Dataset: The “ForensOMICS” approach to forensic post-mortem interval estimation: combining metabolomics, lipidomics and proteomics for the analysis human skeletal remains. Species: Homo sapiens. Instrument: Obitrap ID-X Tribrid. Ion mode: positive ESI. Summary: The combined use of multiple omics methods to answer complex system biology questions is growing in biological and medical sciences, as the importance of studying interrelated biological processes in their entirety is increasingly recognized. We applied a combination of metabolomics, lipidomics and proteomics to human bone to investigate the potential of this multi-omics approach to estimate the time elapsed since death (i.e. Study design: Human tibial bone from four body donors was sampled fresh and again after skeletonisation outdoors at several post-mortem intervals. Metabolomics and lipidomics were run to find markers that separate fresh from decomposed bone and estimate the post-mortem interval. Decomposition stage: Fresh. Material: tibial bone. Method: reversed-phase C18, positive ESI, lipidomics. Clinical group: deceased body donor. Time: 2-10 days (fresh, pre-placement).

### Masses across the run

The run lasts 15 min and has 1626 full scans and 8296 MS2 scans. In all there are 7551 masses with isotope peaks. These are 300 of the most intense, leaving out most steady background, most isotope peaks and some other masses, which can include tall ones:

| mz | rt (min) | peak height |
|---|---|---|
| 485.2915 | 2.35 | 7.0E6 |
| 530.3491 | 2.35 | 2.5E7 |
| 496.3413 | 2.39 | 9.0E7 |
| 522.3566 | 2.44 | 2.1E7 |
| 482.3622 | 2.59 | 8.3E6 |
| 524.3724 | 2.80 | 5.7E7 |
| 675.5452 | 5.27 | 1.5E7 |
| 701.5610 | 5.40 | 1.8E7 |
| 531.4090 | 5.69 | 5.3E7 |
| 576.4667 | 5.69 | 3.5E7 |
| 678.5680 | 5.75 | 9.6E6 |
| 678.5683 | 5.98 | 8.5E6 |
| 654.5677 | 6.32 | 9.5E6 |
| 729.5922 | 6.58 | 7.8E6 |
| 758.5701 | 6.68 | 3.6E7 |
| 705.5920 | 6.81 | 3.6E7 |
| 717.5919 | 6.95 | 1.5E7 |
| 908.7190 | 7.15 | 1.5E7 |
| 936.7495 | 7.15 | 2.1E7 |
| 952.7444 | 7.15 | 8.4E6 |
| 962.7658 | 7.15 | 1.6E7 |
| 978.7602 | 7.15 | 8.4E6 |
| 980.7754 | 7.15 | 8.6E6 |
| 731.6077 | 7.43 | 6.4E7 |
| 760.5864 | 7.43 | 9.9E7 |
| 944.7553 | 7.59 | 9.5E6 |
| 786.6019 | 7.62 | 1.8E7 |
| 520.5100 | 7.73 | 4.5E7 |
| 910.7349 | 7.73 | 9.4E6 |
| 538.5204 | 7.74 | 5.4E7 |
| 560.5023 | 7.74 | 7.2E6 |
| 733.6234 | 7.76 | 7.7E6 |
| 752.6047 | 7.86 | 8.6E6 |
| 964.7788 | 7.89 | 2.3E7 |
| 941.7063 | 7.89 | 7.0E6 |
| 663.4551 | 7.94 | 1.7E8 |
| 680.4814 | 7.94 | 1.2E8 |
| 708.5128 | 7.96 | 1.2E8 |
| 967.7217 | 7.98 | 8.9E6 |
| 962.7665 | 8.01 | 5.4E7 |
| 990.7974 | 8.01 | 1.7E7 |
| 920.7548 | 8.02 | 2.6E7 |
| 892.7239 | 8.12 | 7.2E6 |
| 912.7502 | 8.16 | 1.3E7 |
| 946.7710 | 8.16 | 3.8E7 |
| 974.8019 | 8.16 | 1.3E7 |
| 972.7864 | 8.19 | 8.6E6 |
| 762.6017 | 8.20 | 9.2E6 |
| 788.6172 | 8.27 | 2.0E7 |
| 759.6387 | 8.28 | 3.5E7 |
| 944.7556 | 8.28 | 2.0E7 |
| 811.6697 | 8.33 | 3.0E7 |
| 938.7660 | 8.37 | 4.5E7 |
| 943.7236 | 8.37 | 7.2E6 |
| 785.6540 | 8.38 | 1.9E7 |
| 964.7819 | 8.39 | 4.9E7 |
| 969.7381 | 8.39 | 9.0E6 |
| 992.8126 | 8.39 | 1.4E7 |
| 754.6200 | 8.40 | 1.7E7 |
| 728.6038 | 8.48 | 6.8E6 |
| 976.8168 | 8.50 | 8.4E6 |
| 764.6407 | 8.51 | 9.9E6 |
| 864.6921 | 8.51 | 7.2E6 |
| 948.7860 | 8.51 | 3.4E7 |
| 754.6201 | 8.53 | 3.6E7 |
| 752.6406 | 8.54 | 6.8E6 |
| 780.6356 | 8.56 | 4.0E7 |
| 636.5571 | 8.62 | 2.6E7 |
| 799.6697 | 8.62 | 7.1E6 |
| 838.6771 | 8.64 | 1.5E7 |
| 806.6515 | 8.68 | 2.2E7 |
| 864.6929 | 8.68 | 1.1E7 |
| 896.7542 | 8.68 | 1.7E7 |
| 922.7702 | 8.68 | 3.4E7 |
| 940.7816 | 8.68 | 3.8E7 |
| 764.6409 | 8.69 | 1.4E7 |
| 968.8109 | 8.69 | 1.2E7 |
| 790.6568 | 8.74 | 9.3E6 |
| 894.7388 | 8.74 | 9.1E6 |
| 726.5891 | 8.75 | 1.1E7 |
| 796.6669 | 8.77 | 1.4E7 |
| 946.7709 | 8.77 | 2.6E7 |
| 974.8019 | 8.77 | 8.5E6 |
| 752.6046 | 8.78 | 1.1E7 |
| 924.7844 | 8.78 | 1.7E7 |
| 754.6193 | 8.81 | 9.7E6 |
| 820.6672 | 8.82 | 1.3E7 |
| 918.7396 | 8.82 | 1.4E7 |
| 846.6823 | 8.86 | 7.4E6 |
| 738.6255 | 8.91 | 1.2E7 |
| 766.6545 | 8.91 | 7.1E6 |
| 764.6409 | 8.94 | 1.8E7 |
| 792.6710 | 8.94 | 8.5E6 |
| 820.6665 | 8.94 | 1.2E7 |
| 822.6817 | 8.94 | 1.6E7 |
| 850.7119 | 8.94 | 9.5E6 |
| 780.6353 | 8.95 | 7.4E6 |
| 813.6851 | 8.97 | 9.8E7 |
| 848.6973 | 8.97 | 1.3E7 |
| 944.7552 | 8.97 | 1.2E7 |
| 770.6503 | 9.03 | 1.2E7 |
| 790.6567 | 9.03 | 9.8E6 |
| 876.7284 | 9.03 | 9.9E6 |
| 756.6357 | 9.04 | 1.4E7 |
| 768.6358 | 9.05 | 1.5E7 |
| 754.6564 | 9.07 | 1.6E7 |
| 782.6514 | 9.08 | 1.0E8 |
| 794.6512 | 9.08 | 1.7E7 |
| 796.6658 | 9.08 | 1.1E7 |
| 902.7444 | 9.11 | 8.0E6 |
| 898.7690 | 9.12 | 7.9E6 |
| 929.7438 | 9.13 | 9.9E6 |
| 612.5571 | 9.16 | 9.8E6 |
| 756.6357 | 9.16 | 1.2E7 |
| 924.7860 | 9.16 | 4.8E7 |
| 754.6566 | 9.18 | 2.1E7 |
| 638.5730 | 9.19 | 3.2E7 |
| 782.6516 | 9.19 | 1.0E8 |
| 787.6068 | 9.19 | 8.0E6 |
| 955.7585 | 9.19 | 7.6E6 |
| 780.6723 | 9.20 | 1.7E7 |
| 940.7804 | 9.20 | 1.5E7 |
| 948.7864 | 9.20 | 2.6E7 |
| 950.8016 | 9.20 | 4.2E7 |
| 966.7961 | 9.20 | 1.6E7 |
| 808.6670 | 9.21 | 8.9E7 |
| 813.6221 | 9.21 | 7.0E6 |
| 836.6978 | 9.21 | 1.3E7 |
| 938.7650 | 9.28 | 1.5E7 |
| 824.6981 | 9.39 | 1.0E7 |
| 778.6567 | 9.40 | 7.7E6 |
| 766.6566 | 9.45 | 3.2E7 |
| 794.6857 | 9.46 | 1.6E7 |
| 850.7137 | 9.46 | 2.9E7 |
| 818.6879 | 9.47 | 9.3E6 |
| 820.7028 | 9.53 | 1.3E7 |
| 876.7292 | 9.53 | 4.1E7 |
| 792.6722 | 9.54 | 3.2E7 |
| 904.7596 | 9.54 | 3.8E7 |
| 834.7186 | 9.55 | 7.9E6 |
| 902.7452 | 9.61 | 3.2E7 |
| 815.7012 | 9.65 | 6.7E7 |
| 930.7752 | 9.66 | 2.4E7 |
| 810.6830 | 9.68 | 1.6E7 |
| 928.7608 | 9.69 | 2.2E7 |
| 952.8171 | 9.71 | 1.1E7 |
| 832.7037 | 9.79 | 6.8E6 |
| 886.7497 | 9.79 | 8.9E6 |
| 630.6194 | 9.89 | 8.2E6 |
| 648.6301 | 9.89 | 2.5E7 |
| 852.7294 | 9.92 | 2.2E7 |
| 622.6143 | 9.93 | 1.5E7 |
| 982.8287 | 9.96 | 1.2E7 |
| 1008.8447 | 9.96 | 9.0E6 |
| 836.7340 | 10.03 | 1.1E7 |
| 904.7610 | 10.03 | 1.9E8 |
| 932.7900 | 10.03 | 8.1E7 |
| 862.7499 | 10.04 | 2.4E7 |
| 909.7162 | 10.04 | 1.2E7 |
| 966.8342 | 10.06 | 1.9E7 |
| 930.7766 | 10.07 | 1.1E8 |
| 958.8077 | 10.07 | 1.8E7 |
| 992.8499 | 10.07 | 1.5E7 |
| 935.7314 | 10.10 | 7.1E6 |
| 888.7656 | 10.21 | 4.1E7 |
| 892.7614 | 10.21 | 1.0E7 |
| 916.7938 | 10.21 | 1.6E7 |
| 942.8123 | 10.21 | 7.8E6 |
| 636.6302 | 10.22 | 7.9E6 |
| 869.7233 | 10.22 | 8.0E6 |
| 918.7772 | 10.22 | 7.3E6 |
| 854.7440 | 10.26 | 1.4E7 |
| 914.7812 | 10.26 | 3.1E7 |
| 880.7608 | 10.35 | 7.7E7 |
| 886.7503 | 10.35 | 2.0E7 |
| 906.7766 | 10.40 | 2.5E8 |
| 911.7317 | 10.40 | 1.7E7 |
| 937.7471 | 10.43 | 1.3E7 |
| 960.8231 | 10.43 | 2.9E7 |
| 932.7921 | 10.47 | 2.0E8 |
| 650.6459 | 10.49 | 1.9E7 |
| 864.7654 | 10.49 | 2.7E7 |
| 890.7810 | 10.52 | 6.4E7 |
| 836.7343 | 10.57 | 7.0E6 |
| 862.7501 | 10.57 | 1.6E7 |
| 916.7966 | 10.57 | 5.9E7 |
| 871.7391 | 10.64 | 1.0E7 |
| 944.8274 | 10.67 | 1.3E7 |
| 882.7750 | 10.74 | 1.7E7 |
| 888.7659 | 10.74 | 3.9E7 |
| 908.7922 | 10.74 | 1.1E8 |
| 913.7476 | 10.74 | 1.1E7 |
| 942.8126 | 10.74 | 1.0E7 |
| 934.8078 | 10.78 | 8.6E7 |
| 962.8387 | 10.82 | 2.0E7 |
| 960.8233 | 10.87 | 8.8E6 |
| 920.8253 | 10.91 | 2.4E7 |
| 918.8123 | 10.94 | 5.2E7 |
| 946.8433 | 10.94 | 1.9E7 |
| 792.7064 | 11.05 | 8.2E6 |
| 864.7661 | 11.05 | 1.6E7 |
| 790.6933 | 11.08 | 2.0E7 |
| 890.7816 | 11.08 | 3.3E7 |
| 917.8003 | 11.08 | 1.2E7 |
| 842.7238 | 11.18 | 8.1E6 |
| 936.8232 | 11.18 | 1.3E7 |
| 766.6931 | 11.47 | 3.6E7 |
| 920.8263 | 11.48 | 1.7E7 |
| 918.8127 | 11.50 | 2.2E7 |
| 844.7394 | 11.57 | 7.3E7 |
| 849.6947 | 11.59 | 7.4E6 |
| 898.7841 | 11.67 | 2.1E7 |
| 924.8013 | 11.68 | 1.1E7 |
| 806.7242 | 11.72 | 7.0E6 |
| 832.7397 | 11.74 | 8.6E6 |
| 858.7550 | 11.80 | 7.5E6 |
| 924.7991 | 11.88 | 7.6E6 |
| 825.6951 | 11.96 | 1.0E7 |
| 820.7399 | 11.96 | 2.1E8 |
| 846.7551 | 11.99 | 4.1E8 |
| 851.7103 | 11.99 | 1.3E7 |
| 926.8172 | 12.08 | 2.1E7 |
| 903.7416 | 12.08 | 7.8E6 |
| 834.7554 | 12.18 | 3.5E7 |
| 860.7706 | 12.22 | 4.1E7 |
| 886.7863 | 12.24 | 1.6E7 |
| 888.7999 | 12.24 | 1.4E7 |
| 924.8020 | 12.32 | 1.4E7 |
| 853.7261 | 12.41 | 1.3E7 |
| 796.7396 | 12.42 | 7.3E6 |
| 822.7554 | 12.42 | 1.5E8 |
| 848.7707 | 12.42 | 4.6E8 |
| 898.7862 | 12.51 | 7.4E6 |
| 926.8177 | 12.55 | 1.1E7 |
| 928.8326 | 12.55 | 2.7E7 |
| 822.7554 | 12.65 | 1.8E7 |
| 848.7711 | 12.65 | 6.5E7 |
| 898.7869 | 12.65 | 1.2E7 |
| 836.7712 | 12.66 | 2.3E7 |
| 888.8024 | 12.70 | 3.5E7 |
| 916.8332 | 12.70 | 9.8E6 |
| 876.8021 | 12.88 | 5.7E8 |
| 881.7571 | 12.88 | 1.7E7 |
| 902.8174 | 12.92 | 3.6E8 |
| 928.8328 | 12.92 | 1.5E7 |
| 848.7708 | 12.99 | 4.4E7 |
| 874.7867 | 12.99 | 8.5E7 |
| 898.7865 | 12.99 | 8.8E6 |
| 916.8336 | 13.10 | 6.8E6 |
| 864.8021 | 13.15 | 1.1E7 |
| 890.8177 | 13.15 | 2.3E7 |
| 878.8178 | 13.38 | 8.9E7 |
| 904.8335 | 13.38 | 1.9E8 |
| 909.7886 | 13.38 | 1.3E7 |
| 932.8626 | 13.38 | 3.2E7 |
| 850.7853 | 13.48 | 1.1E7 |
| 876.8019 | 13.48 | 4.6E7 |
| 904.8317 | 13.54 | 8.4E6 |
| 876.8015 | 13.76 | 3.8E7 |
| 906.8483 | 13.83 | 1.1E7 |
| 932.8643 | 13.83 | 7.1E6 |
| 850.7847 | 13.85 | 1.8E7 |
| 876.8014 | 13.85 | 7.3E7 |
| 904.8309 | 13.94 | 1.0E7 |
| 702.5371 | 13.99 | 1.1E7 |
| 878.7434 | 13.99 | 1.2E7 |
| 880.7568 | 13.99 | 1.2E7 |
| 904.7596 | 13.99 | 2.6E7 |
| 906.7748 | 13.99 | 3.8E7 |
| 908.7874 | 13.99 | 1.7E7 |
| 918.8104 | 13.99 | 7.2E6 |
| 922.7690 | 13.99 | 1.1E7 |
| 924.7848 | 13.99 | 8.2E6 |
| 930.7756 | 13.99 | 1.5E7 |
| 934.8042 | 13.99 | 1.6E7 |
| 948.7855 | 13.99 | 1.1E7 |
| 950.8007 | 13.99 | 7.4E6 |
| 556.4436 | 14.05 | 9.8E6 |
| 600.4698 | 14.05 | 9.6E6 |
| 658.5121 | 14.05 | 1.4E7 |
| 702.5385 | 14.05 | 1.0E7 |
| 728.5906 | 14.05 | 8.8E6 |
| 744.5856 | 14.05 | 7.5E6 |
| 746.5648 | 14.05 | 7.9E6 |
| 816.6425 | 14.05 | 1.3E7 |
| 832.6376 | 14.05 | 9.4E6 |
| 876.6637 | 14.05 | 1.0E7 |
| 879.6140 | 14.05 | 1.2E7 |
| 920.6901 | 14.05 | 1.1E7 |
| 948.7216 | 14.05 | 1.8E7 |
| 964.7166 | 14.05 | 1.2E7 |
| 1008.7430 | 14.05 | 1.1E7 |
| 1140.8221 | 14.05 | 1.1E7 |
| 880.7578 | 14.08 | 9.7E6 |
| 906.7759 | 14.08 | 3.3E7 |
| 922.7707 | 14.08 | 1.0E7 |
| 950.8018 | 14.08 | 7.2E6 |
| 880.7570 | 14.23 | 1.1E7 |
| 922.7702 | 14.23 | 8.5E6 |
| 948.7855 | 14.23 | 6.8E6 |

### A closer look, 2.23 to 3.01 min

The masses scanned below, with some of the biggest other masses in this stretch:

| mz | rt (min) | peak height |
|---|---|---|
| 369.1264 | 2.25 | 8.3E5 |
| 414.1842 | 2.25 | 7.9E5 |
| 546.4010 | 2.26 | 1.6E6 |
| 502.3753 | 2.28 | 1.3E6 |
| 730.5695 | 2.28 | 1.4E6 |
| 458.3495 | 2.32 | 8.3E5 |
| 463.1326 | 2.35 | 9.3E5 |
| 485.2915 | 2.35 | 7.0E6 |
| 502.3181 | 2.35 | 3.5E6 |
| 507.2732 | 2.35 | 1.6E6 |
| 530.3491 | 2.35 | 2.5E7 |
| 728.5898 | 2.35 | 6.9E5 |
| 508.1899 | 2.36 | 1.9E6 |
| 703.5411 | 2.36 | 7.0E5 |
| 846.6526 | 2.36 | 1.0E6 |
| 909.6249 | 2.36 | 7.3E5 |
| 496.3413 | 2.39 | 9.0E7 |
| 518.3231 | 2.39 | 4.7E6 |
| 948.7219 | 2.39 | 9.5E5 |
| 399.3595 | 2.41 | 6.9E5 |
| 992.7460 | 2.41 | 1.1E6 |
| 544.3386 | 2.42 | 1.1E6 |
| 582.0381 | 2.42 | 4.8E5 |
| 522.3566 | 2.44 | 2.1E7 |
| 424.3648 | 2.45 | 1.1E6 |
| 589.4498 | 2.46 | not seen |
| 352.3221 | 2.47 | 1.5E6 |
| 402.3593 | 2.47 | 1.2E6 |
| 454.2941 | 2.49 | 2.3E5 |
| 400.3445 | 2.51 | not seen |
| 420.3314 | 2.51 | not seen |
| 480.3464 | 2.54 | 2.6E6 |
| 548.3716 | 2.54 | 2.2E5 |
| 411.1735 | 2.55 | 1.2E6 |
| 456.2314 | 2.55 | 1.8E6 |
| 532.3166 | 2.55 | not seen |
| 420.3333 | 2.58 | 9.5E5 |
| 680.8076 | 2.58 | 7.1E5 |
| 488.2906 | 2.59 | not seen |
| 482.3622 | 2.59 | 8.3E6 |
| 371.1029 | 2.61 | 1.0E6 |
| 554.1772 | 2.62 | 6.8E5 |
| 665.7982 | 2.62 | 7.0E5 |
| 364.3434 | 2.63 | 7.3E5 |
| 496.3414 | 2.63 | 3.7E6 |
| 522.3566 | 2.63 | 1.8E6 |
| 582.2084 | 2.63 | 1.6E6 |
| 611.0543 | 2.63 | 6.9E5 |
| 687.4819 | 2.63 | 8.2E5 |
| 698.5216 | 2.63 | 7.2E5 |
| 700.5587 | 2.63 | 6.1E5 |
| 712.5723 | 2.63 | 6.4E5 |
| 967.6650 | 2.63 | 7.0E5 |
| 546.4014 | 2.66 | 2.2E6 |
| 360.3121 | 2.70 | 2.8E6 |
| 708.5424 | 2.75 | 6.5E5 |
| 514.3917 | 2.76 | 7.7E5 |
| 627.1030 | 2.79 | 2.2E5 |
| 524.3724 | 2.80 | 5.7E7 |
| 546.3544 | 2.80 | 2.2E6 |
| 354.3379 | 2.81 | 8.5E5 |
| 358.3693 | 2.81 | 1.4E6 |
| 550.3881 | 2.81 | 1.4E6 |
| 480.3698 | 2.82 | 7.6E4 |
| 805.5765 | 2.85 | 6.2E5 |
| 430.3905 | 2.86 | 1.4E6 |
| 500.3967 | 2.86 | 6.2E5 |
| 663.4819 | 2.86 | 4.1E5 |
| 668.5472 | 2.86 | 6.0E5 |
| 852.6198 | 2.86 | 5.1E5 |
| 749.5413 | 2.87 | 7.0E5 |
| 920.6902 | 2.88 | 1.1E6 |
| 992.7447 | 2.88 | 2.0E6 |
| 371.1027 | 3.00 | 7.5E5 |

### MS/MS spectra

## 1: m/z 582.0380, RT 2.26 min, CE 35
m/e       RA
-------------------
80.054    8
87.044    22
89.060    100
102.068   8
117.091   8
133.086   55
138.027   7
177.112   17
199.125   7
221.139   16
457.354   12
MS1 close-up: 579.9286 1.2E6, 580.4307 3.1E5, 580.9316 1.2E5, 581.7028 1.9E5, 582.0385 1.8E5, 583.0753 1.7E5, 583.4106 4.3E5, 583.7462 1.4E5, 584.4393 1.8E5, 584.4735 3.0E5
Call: Fragments with one fitting formula: 117.091 C6H13O2+, 89.060 C4H9O2+, 87.044 C4H7O2+. Formula: undetermined. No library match. The spectrum may be mixed.

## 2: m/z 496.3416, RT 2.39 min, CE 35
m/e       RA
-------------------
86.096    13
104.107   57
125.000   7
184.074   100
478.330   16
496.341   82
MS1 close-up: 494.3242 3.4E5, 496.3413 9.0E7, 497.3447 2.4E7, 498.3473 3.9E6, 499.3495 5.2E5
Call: Level 3: LPC 16:0 | C24H50NO7P | [M+H]+.

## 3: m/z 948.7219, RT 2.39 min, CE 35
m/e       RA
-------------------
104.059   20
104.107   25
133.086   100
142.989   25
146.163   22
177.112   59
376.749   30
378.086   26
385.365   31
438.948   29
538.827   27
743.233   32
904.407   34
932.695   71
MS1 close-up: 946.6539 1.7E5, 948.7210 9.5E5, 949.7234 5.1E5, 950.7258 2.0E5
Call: Fragments with one fitting formula: 104.107 C5H14NO+. Formula: undetermined. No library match.

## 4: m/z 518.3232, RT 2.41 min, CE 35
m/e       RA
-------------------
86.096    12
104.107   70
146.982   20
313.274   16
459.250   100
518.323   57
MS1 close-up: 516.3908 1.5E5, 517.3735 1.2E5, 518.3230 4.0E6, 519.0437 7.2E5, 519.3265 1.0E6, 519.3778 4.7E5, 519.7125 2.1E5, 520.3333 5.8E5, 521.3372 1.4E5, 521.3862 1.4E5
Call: Comes out with scan 2, and together they fit one molecule, C24H50NO7P, as [M+H]+ there and [M+Na]+ here. LPC 16:0, C24H50NO7P, [M+Na]+ (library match). The spectrum gives chain length, not branching or attachment site.

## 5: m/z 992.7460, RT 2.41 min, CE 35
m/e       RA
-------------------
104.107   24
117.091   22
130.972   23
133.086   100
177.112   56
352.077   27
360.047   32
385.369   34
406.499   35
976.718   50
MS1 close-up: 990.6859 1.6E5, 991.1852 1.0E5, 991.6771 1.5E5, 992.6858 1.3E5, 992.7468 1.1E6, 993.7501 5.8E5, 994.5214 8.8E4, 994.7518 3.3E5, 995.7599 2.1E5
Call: Fragments with one fitting formula: 117.091 C6H13O2+, 104.107 C5H14NO+. Formula: undetermined. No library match.

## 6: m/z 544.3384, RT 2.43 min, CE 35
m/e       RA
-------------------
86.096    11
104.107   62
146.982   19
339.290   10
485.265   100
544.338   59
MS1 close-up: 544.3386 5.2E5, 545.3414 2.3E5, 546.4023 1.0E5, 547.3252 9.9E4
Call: [M+Na]+ of LPC 18:1, C26H52NO7P; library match, given at the level the spectrum supports.

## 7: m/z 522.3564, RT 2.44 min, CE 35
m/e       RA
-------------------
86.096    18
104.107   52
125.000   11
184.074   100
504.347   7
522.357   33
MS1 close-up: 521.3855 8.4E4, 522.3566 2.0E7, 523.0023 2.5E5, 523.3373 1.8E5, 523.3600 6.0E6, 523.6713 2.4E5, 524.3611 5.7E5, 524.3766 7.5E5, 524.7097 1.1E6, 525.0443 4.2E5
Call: Elutes with scan 6, and the two masses fit one molecule, C26H52NO7P, as [M+Na]+ there and [M+H]+ here. lysophosphatidylcholine; LPC 18:1; C26H52NO7P; [M+H]+.

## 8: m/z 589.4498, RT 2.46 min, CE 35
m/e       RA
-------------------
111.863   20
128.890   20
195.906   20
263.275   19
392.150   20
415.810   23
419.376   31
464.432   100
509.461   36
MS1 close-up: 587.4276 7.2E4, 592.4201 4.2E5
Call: Tentative composition C36H61O6+. This scan alone may not settle the call.

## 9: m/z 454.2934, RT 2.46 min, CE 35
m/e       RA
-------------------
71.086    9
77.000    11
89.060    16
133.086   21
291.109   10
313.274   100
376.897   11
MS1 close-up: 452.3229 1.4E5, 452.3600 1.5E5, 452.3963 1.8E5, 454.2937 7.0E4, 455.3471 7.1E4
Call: lysophosphatidylethanolamine; LPE 16:0; C21H44NO7P; [M+H]+.

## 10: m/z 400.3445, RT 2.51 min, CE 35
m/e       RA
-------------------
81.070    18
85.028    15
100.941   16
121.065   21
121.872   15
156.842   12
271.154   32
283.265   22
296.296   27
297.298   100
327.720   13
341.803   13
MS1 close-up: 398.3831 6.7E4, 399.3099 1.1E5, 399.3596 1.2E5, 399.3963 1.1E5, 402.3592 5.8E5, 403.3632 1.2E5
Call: Tentative composition C23H46NO4+. This scan alone may not settle the call.

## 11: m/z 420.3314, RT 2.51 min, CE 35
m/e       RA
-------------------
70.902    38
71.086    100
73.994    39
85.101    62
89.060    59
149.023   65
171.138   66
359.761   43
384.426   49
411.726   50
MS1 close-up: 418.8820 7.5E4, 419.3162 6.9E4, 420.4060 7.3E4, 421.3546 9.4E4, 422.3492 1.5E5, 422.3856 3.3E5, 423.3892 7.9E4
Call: Tentative composition C22H46NO6+. This scan alone may not settle the call. (p = 0.64)

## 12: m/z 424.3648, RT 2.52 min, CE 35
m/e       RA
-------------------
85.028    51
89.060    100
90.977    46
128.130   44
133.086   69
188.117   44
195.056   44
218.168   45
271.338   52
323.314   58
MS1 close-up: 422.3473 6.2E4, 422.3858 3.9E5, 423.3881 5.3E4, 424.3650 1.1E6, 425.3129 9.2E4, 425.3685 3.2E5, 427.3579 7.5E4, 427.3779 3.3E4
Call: Tentative composition C22H50NO6+. This scan alone may not settle the call.

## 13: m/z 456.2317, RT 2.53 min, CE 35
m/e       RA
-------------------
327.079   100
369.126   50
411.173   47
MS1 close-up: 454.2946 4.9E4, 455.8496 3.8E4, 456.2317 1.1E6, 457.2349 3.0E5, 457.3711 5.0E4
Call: Precursor loses C2H7N to 411.173. Formula candidates: C25H34N3O3S+ 0.61. Top candidate: [M+H]+ of C25H33N3O3S. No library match.

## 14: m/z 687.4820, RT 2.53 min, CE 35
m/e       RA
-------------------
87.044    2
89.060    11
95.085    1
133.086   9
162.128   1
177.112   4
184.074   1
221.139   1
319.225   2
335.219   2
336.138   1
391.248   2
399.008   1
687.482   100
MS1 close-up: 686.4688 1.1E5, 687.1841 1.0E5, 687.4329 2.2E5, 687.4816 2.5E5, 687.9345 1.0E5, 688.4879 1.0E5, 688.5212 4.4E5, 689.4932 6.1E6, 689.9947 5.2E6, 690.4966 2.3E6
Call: Likely formula C39H68O8 ([M+Na]+, ion C39H68NaO8+). This scan alone may not settle the call. (p = 0.80) The spectrum may be mixed.

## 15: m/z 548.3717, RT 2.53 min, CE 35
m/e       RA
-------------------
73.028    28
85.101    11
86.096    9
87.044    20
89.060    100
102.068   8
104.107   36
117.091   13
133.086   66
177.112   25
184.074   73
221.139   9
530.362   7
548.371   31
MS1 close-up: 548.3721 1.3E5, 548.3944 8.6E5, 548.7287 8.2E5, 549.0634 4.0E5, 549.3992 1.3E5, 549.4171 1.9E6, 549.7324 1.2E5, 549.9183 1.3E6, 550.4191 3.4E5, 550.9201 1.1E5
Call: Likely formula C28H54NO7P ([M+H]+, ion C28H55NO7P+). (p = 0.82) The spectrum may be mixed.

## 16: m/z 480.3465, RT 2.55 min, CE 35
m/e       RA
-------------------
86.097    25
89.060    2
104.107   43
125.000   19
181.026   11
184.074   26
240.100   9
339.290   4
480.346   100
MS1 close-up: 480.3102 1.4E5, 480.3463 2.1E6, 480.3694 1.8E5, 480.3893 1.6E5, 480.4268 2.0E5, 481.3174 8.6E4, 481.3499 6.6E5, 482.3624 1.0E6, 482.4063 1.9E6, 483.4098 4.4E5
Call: Likely formula C24H50NO6P ([M+H]+, ion C24H51NO6P+). (p = 0.97)

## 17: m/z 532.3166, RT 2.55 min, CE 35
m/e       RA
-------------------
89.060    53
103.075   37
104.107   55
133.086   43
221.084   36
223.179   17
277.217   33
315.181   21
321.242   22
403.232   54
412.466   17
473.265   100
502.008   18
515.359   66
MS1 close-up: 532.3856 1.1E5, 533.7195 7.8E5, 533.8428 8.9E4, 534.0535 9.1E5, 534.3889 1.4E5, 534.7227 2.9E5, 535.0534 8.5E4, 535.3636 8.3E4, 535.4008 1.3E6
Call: Fragments with one fitting formula: 104.107 C5H14NO+, 103.075 C5H11O2+, 89.060 C4H9O2+. Formula: undetermined. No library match.

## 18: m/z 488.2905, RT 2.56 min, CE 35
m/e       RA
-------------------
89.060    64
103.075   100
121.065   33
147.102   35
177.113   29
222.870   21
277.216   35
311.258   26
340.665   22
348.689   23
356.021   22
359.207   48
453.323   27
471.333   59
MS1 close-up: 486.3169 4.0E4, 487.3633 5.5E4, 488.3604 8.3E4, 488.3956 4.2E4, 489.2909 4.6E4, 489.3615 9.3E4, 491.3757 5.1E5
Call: Fragments with one fitting formula: 147.102 C7H15O3+, 121.065 C8H9O+, 103.075 C5H11O2+, 89.060 C4H9O2+. Formula: undetermined. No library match.

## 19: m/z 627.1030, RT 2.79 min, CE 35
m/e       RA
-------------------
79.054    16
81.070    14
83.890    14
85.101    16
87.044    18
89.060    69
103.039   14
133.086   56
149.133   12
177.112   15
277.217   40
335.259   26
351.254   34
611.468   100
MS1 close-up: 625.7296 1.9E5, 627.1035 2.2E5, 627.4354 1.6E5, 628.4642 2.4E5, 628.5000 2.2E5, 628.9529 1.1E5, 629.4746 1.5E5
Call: Fragments with one fitting formula: 89.060 C4H9O2+, 87.044 C4H7O2+, 85.101 C6H13+, 81.070 C6H9+, 79.054 C6H7+. Formula: undetermined. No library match.

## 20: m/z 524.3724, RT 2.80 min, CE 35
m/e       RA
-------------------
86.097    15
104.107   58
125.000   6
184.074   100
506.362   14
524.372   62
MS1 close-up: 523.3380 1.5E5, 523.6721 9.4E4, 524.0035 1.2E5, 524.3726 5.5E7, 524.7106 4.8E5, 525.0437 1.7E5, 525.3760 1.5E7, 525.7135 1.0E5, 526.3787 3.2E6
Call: Lipid: LPC 18:0 (C26H54NO7P, [M+H]+).

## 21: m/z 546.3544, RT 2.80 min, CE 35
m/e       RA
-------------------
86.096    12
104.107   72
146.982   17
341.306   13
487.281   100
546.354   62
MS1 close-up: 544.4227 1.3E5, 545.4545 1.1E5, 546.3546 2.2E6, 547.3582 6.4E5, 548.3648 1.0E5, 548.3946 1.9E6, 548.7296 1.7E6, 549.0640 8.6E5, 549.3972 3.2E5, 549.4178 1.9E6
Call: Appears at about the same time as scan 20, and the two masses fit one molecule, C26H54NO7P, as [M+H]+ there and [M+Na]+ here. Lipid LPC 18:0 (C26H54NO7P, [M+Na]+), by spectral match. Branching and the place of the chain on the backbone are not determined.

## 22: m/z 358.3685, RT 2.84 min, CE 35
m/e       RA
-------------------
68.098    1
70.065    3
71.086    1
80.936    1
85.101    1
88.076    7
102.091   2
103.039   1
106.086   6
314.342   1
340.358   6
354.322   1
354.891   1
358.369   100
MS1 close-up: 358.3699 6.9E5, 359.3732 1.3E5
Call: Composition C22H48NO2+; not identified further. (p = 1.00)

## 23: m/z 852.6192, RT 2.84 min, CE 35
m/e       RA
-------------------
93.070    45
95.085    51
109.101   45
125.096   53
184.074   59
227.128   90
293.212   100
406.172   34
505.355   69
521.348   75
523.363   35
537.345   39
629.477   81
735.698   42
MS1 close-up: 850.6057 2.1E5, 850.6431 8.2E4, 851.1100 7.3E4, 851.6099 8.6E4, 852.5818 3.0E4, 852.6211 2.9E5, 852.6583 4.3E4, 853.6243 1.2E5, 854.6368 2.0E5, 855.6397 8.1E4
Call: Fragments with one fitting formula: 125.096 C8H13O+, 109.101 C8H13+, 95.085 C7H11+, 93.070 C7H9+. Formula: undetermined. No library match.

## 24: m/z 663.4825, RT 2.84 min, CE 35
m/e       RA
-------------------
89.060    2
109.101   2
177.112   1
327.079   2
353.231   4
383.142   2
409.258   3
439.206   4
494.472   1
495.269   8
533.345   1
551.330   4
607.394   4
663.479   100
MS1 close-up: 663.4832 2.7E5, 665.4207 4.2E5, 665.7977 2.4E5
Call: Fragments with one fitting formula: 109.101 C8H13+, 89.060 C4H9O2+. Formula: undetermined. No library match.

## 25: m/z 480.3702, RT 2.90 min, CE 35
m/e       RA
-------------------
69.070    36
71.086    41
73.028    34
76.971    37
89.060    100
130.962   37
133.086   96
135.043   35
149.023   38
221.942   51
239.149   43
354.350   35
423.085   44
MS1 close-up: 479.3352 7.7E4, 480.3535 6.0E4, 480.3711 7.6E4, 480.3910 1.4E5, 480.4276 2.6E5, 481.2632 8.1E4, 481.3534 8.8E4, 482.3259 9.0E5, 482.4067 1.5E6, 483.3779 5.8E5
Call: Tentative composition C28H50NO5+. This scan alone may not settle the call. (p = 0.75) The spectrum may be mixed.

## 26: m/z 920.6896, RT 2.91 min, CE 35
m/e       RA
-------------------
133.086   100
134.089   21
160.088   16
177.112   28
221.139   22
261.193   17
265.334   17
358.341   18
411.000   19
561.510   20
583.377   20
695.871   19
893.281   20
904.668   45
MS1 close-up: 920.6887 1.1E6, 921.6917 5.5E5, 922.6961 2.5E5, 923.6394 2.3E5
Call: Tentative composition C46H98NO16+. This scan alone may not settle the call.

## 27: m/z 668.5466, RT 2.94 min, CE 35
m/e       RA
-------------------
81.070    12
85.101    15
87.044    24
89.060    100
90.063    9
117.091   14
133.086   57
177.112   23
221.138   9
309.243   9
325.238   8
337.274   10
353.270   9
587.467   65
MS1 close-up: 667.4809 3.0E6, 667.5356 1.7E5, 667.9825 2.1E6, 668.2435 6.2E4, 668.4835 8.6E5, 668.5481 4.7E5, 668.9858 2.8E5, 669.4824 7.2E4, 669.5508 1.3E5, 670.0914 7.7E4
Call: Likely formula C39H70O7 ([M+NH4]+, ion C39H74NO7+). (p = 0.81) The spectrum may be mixed.

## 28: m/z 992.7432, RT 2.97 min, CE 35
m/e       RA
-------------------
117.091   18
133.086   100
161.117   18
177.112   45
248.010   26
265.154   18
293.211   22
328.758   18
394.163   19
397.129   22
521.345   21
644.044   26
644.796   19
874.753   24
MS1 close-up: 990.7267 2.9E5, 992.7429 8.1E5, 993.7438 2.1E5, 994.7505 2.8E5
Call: Fragments with one fitting formula: 161.117 C8H17O3+, 117.091 C6H13O2+. Formula: undetermined. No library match.

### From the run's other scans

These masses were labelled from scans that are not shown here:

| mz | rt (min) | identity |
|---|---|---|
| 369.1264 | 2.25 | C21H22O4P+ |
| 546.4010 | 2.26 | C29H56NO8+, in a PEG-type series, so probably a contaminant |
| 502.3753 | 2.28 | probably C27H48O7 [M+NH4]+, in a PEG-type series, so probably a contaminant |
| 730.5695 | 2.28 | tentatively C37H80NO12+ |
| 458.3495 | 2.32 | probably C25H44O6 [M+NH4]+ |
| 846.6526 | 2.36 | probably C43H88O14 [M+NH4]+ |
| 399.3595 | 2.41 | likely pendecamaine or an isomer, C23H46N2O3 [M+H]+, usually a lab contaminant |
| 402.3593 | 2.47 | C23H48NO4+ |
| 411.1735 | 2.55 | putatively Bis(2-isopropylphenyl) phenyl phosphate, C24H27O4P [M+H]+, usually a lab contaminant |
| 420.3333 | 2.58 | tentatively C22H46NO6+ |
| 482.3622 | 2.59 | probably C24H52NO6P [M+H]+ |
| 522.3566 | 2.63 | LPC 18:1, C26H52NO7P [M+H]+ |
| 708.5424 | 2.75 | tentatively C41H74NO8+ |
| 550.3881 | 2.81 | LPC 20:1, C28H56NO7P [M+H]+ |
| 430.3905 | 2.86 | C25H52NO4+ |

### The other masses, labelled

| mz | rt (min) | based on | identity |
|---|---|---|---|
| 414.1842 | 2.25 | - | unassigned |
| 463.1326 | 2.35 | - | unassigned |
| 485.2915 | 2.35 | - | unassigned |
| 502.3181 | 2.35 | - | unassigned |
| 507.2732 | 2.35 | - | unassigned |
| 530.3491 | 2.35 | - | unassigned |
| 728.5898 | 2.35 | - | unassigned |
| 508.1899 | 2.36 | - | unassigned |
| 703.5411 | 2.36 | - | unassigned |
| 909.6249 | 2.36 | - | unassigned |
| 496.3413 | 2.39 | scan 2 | LPC 16:0, C24H50NO7P [M+H]+ |
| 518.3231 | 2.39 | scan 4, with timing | probably [M+Na]+ of the molecule that gives 496.3413 (LPC 16:0) |
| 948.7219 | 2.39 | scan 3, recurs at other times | unassigned (perhaps background, or a peak's tail) |
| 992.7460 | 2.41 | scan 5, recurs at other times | unassigned (perhaps background, or a peak's tail) |
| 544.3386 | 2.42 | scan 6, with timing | probably [M+Na]+ of the molecule that gives 522.3566 (LPC 18:1) |
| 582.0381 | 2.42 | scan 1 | unassigned |
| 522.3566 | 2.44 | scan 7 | LPC 18:1, C26H52NO7P [M+H]+ |
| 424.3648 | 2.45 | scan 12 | tentatively C22H50NO6+ |
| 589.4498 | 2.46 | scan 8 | tentatively C36H61O6+ (not in the survey scan, so doubtful) |
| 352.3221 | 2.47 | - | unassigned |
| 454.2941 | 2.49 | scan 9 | LPE 16:0, C21H44NO7P [M+H]+ |
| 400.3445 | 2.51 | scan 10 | tentatively C23H46NO4+ (not in the survey scan, so doubtful) |
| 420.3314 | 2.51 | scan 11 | tentatively C22H46NO6+ (not in the survey scan, so doubtful) |
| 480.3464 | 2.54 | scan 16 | probably C24H50NO6P [M+H]+ |
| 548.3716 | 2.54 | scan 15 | probably C28H54NO7P [M+H]+ (the spectrum may be mixed) |
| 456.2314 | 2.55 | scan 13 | unassigned |
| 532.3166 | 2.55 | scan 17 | unassigned |
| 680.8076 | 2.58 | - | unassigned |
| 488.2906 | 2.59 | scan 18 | unassigned |
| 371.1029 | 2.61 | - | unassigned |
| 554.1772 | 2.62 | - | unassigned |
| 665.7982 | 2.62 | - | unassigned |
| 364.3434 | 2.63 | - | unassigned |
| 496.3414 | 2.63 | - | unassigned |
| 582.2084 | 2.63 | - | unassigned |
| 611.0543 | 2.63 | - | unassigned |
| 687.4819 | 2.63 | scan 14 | probably C39H68O8 [M+Na]+ (the spectrum may be mixed) |
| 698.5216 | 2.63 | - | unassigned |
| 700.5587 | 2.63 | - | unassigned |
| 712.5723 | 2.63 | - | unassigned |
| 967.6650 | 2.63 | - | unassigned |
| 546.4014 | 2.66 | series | likely an ethoxylated polymer, one of a series with steps of C2H4O |
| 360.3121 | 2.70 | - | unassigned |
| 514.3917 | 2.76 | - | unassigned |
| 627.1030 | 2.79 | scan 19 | unassigned |
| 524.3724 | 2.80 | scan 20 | LPC 18:0, C26H54NO7P [M+H]+ |
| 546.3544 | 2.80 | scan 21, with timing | probably [M+Na]+ of the molecule that gives 524.3724 (LPC 18:0) |
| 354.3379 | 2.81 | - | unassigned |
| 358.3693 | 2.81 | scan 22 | C22H48NO2+ |
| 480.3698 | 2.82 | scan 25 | tentatively C28H50NO5+ (the spectrum may be mixed) |
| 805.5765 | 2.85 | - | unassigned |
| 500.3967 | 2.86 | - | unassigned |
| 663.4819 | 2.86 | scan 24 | unassigned |
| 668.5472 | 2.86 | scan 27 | probably C39H70O7 [M+NH4]+ (the spectrum may be mixed) |
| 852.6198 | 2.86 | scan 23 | unassigned |
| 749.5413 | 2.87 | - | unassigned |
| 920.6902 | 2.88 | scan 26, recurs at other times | tentatively C46H98NO16+ (perhaps background, or a peak's tail) |
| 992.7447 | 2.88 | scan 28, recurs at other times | unassigned (perhaps background, or a peak's tail) |
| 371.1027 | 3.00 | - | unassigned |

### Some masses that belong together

- At 2.39 min, 2 masses probably come from one molecule, LPC 16:0 (C24H50NO7P): 496.3413 [M+H]+ and 518.3231 [M+Na]+.
- At 2.44 min, 2 masses probably come from one molecule, LPC 18:1 (C26H52NO7P): 522.3566 [M+H]+ and 544.3386 [M+Na]+.
- At 2.80 min, 2 masses probably come from one molecule, LPC 18:0 (C26H54NO7P): 524.3724 [M+H]+ and 546.3544 [M+Na]+.